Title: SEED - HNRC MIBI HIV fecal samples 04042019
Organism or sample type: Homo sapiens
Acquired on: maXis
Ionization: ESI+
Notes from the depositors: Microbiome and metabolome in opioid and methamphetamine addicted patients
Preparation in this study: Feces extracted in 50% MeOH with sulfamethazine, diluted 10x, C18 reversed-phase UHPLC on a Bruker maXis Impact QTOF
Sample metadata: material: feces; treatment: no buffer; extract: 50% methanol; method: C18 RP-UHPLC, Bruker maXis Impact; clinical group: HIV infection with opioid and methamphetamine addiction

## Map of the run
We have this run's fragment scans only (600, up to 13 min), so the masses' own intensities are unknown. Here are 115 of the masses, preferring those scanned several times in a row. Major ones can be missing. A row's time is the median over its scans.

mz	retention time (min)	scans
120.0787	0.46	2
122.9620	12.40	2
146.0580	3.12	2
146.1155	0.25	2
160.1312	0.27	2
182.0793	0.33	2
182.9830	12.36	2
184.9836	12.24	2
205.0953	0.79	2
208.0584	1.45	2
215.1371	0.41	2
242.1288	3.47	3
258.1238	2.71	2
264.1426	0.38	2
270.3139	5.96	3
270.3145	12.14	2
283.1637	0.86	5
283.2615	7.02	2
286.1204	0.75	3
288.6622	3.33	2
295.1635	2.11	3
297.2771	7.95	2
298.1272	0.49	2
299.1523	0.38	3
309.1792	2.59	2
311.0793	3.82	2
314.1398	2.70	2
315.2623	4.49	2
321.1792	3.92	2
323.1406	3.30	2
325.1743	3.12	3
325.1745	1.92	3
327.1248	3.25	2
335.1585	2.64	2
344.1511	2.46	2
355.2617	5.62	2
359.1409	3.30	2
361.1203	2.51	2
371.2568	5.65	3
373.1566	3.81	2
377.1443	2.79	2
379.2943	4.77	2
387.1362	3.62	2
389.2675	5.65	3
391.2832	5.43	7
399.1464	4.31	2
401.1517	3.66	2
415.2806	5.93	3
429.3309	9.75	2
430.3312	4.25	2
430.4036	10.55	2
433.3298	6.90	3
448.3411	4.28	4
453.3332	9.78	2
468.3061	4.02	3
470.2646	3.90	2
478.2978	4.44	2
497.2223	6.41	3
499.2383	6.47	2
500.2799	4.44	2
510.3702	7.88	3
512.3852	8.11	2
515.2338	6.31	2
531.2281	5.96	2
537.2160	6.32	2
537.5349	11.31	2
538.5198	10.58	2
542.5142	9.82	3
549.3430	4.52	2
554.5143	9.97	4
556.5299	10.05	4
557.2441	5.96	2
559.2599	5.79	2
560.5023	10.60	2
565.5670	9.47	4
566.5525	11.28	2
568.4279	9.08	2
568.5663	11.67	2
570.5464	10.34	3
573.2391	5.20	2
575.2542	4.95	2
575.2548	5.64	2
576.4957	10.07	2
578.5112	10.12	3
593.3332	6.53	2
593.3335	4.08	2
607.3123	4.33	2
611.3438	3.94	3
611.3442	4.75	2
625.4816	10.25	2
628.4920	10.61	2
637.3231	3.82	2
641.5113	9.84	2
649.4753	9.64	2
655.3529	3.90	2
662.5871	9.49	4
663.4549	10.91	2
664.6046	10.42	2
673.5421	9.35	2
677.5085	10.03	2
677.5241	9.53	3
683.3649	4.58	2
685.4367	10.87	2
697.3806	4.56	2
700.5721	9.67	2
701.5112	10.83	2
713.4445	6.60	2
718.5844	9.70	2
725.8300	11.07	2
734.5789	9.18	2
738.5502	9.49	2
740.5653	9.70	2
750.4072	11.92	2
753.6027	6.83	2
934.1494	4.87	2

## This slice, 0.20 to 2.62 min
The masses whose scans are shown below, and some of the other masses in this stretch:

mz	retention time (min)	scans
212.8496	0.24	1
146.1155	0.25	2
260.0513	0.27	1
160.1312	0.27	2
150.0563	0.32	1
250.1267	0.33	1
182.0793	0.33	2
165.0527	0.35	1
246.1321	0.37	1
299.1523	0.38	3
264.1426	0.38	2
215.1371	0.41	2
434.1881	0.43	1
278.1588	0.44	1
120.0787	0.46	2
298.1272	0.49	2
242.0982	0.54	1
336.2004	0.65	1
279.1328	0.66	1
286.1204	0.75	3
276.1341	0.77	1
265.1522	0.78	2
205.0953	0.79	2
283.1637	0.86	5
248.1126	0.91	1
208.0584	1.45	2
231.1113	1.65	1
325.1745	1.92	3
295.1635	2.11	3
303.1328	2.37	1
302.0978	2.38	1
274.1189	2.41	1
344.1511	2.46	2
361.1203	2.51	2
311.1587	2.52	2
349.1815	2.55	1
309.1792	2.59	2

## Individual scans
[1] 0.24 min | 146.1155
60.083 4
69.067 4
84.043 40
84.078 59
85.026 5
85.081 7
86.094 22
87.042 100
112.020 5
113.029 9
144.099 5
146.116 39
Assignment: [M]+ of C7H16NO2; best candidate, uncertain: Acetylcholine, CC(=O)OCC[N+](C)(C)C.
Structure candidates for C7H16NO2 [M]+, most likely first: Acetylcholine, CC(=O)OCC[N+](C)(C)C, p=0.54; Deoxycarnitine, C[N+](C)(C)CCCC(=O)O, p=0.09; not listed, p=0.37
Fragment ions: 146.116 C7H16NO2+ (precursor); 87.042 C4H7O2+ (loss of C3H9N); 84.078 C5H10N+ (loss of C2H6O2); 84.043 C4H6NO+; 69.067 C5H9+ (loss of C2H7NO2)

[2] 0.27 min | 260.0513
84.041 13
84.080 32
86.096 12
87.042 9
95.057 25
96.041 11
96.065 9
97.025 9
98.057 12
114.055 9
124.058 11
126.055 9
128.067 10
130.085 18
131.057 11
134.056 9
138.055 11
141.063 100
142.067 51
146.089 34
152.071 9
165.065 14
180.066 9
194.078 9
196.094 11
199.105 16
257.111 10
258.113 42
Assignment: Small ions: 114.055 C5H8NO2+, 87.042 C4H7O2+.

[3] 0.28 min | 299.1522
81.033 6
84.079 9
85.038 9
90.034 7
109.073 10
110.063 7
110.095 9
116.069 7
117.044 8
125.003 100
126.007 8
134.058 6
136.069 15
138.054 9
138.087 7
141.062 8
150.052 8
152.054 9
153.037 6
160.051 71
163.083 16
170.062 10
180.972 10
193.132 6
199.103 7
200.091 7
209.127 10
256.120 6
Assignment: C13H23N4O2S+; most likely C13H22N4O2S as [M+H]+. No structure assigned. A better scan would help confirm this.
Fragment ions: 193.132 C11H17N2O+; 170.062 C8H12NOS+; 160.051 C5H10N3OS+; 153.037 C8H9OS+; 150.052 C8H8NO2+; 138.054 C7H8NO2+; 134.058 C8H8NO+; 117.044 C7H5N2+; 116.069 C5H10NO2+; 110.095 C7H12N+; 109.073 C6H9N2+; 90.034 C6H4N+; 85.038 C3H5N2O+; 84.079 C5H10N+; 81.033 C5H5O+

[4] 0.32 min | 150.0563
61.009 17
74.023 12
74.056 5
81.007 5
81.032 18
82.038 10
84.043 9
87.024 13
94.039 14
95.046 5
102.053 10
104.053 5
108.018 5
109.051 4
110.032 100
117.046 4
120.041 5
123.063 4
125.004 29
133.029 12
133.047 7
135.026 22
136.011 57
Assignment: Composition C5H12NO2S+; not identified further. A better scan would help confirm this. Much of the strong signal is not assigned to this ion.

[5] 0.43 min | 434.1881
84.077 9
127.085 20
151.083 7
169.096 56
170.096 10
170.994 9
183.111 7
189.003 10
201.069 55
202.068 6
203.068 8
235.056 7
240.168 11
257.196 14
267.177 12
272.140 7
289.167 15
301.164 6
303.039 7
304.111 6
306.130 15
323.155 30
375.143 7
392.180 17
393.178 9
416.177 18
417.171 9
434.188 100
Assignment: C17H32N5O4S2+; most likely C17H31N5O4S2 as [M+H]+. No structure assigned. A better scan would help confirm this.
Fragment ions: 434.188 C17H32N5O4S2+ (precursor); 416.177 C17H30N5O3S2+ (loss of H2O); 323.155 C12H27N4O2S2+; 306.130 C12H24N3O2S2+; 289.167 C12H25N4O2S+; 272.140 C12H22N3O2S+; 257.196 C12H25N4O2+; 240.168 C12H22N3O2+; 203.068 C12H11O3+; 189.003 C7H9O2S2+; 183.111 C9H15N2O2+; 170.994 C4H3N4O2S+; 169.096 C8H13N2O2+; 127.085 C6H11N2O+

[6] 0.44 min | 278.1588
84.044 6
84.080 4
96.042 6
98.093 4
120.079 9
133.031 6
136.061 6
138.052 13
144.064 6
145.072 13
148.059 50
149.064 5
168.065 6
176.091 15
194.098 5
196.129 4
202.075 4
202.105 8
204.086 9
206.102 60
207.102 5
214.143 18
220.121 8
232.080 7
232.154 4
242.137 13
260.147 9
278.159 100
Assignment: C12H24NO6+; most likely C12H23NO6 as [M+H]+. No structure assigned. A better scan would help confirm this.
Fragment ions: 278.159 C12H24NO6+ (precursor); 260.147 C12H22NO5+ (loss of H2O); 242.137 C12H20NO4+ (loss of 2 H2O); 232.154 C11H22NO4+ (loss of CH2O2); 214.143 C11H20NO3+ (loss of CH2O2 + H2O); 206.102 C8H16NO5+ (loss of C4H8O); 204.086 C8H14NO5+ (loss of C4H10O); 202.105 C9H16NO4+ (loss of C3H8O2); 196.129 C11H18NO2+; 194.098 C7H16NO5+ (loss of C5H8O); 176.091 C7H14NO4+; 148.059 C5H10NO4+; 144.064 C6H10NO3+; 136.061 C4H10NO4+; 120.079 C8H10N+; 96.042 C5H6NO+; 84.080 C5H10N+; 84.044 C4H6NO+

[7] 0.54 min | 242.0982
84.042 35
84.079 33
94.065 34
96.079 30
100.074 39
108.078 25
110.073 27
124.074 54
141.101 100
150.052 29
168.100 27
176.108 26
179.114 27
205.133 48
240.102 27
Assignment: Composition C9H17NNaO5+; not identified further. This ion alone may not settle the call.
Fragment ions: 100.074 C5H10NO+; 94.065 C6H8N+; 84.079 C5H10N+

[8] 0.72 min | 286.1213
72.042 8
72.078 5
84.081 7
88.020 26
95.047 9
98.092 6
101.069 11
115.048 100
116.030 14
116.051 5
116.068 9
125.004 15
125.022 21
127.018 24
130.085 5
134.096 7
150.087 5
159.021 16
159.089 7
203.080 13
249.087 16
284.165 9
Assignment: Small ions: 116.068 C5H10NO2+, 101.069 C4H9N2O+, 84.081 C5H10N+, 72.042 C3H6NO+. Tentative formulas, best first: C12H20N3O3S+, score 0.29.

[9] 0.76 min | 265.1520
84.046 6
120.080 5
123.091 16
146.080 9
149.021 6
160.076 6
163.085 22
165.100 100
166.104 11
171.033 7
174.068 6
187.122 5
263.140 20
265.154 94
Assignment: Small ions: 146.080 C6H12NO3+, 123.091 C7H11N2+. Tentative formulas, best first: C14H21N2O3+, score 0.27.

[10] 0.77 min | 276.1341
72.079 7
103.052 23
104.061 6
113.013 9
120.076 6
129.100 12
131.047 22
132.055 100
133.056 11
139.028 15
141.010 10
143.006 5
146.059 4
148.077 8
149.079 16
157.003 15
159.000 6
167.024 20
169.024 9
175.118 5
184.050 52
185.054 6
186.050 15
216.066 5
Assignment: Probably not a sample metabolite as such: calcium adduct ion, CaC10H24N2O4+.

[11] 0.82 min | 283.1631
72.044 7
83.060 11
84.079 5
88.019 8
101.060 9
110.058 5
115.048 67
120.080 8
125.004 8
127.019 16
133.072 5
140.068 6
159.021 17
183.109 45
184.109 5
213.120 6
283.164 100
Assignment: Small ions: 84.079 C5H10N+, 72.044 C3H6NO+. Tentative formulas, best first: C14H23N2O4+, score 0.33.

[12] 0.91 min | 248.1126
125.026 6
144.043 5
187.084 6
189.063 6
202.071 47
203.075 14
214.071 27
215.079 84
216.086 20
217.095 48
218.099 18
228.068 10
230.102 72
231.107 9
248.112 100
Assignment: Tentative composition C11H14N5O2+. A better scan would help confirm this.
Structure candidates for C11H13N5O2 [M+H]+, most likely first: CC(CO)c1cn2c3nc[nH]c3c(=O)n(C)c2n1 (in silico), p=0.11; not listed, p=0.89
Fragment ions: 248.112 C11H14N5O2+ (precursor); 230.102 C11H12N5O+ (loss of H2O); 216.086 C10H10N5O+ (loss of CH4O); 214.071 C10H8N5O+; 202.071 C9H8N5O+ (loss of C2H6O); 189.063 C10H9N2O2+ (loss of CH5N3); 144.043 C9H6NO+

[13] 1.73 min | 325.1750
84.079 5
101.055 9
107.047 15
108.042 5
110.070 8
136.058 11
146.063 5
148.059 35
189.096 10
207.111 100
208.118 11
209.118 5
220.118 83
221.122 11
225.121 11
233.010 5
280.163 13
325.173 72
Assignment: Tentative formulas, best first: C16H25N2O5+, score 0.36.

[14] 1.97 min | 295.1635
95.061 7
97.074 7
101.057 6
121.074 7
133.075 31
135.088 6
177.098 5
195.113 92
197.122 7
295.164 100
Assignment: Composition C15H23N2O4+; not identified further. A better scan would help confirm this.
Fragment ions: 295.164 C15H23N2O4+ (precursor); 195.113 C10H15N2O2+; 133.075 C8H9N2+; 121.074 C7H9N2+; 97.074 C5H9N2+; 95.061 C5H7N2+

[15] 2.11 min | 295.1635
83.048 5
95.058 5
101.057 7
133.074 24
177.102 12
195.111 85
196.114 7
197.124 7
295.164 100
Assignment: Tentative composition C15H23N2O4+.
Fragment ions: 295.164 C15H23N2O4+ (precursor); 195.111 C10H15N2O2+; 177.102 C10H13N2O+; 133.074 C8H9N2+; 101.057 C5H9O2+; 95.058 C5H7N2+; 83.048 C5H7O+

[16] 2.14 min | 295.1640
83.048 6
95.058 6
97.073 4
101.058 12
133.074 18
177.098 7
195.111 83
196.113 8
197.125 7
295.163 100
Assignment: Tentative composition C15H23N2O4+.
Fragment ions: 295.163 C15H23N2O4+ (precursor); 197.125 C10H17N2O2+ (loss of C5H6O2); 195.111 C10H15N2O2+; 133.074 C8H9N2+; 101.058 C5H9O2+; 95.058 C5H7N2+; 83.048 C5H7O+

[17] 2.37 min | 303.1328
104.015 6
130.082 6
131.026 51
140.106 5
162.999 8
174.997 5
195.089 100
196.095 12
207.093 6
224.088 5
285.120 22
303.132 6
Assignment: [M+H]+ of C16H18N2O4; best candidate, uncertain: Aspergillspin B, OCC(O)C(O)CC(O)c1nccc2c1[nH]c1ccccc12. Likely class: Harmala alkaloids.
Structure candidates for C16H18N2O4 [M+H]+, most likely first: Aspergillspin B, OCC(O)C(O)CC(O)c1nccc2c1[nH]c1ccccc12, p=0.57; not listed, p=0.43
Fragment ions: 303.132 C16H19N2O4+ (precursor); 285.120 C16H17N2O3+ (loss of H2O); 224.088 C11H14NO4+ (loss of C5H5N); 195.089 C13H11N2+; 140.106 C8H14NO+

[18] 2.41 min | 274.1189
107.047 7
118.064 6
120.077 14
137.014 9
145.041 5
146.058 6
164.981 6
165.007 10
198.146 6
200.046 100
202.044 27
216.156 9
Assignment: Tentative composition C13H21ClNO3+.
Structure candidates for C13H20ClNO3 [M+H]+, most likely first: CC(C)(C)NCC(O)c1cc(Cl)c(O)c(CO)c1, p=0.09; CC(C)(C)NCC(O)c1ccc(O)c(CO)c1Cl, p=0.03; not listed, p=0.88
Fragment ions: 200.046 C9H11ClNO2+ (loss of C4H10O); 198.146 C11H20NO2+ (loss of C2HClO); 146.058 C9H8NO+; 145.041 C7H10ClO+; 137.014 C8H6Cl+; 118.064 C8H8N+; 107.047 C7H7O+

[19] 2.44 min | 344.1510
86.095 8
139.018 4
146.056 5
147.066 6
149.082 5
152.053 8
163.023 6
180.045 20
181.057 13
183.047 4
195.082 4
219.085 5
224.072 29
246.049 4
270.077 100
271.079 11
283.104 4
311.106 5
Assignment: Tentative composition C16H26NO5S+.
Fragment ions: 270.077 C12H16NO4S+ (loss of C4H10O); 224.072 C11H14NO2S+; 195.082 C11H15OS+; 183.047 C9H11O2S+; 180.045 C9H10NOS+; 86.095 C5H12N+

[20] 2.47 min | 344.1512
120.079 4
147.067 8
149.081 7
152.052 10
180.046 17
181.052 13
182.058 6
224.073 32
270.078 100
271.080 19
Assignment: Tentative composition C16H26NO5S+.
Fragment ions: 270.078 C12H16NO4S+ (loss of C4H10O); 224.073 C11H14NO2S+; 181.052 C6H13O4S+; 180.046 C9H10NOS+; 149.081 C6H13O4+; 120.079 C8H10N+

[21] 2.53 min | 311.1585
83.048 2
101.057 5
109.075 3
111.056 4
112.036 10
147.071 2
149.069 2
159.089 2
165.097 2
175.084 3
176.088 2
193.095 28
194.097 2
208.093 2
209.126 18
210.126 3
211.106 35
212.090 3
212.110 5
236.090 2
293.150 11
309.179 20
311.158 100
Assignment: Tentative composition C15H23N2O5+.
Fragment ions: 311.158 C15H23N2O5+ (precursor); 236.090 C12H14NO4+ (loss of C3H9NO); 212.090 C10H14NO4+ (loss of C5H9NO); 211.106 C10H15N2O3+; 209.126 C11H17N2O2+; 208.093 C11H14NO3+; 193.095 C10H13N2O2+; 176.088 C7H14NO4+; 175.084 C10H11N2O+; 159.089 C10H11N2+; 149.069 C8H9N2O+; 111.056 C5H7N2O+; 109.075 C6H9N2+; 101.057 C5H9O2+; 83.048 C5H7O+

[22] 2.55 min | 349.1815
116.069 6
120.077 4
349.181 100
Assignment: Tentative composition C14H30NaO8+. This ion alone may not settle the call.

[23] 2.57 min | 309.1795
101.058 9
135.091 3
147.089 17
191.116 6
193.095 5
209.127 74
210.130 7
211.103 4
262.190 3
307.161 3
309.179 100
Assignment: Tentative composition C16H25N2O4+. This spectrum alone may not be enough to confirm it.
Fragment ions: 309.179 C16H25N2O4+ (precursor); 211.103 C10H15N2O3+ (loss of C6H10O); 209.127 C11H17N2O2+; 193.095 C10H13N2O2+; 191.116 C11H15N2O+; 147.089 C9H11N2+; 135.091 C8H11N2+; 101.058 C5H9O2+

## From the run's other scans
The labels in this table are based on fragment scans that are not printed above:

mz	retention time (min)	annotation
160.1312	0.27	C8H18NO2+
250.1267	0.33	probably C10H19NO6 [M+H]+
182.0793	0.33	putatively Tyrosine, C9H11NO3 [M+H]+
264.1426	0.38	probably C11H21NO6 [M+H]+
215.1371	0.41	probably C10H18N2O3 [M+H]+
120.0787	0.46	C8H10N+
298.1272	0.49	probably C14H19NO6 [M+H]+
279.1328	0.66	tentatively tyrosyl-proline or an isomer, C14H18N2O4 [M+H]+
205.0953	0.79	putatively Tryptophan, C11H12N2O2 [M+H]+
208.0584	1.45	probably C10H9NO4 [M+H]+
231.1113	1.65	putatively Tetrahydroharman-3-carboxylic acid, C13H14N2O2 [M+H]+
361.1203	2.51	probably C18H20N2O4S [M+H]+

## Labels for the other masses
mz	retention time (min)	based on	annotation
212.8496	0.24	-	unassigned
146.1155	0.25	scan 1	tentatively Acetylcholine, C7H16NO2 [M]+
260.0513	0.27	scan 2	unassigned
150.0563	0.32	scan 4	probably C5H12NO2S+ (the spectrum may be mixed)
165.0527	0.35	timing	probably [M+H-NH3]+ of the molecule that gives 182.0793 (putatively Tyrosine)
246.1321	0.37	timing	probably [M+H-H2O]+ of the molecule that gives 264.1426 (C11H21NO6)
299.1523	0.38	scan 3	probably C13H22N4O2S [M+H]+
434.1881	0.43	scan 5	probably C17H31N5O4S2 [M+H]+
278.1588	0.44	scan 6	probably C12H23NO6 [M+H]+
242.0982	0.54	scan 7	probably C9H17NNaO5+
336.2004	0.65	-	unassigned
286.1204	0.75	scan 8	unassigned
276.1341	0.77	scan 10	probably a calcium adduct ion
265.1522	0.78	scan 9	unassigned
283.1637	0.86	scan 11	unassigned
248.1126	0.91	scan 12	tentatively C11H14N5O2+
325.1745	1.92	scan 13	unassigned
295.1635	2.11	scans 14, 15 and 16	probably C15H23N2O4+
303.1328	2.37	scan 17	tentatively Aspergillspin B, C16H18N2O4 [M+H]+
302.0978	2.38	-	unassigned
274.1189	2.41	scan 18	tentatively C13H21ClNO3+
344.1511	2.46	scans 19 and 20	tentatively C16H26NO5S+
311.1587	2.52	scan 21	tentatively C15H23N2O5+
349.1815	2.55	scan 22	tentatively C14H30NaO8+
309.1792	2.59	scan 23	tentatively C16H25N2O4+

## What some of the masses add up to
- At 0.33 min, 2 masses probably come from one molecule, putatively Tyrosine (C9H11NO3): 182.0793 [M+H]+ and 165.0527 [M+H-NH3]+.
- At 0.38 min, 2 masses probably come from one molecule, C11H21NO6: 264.1426 [M+H]+ and 246.1321 [M+H-H2O]+.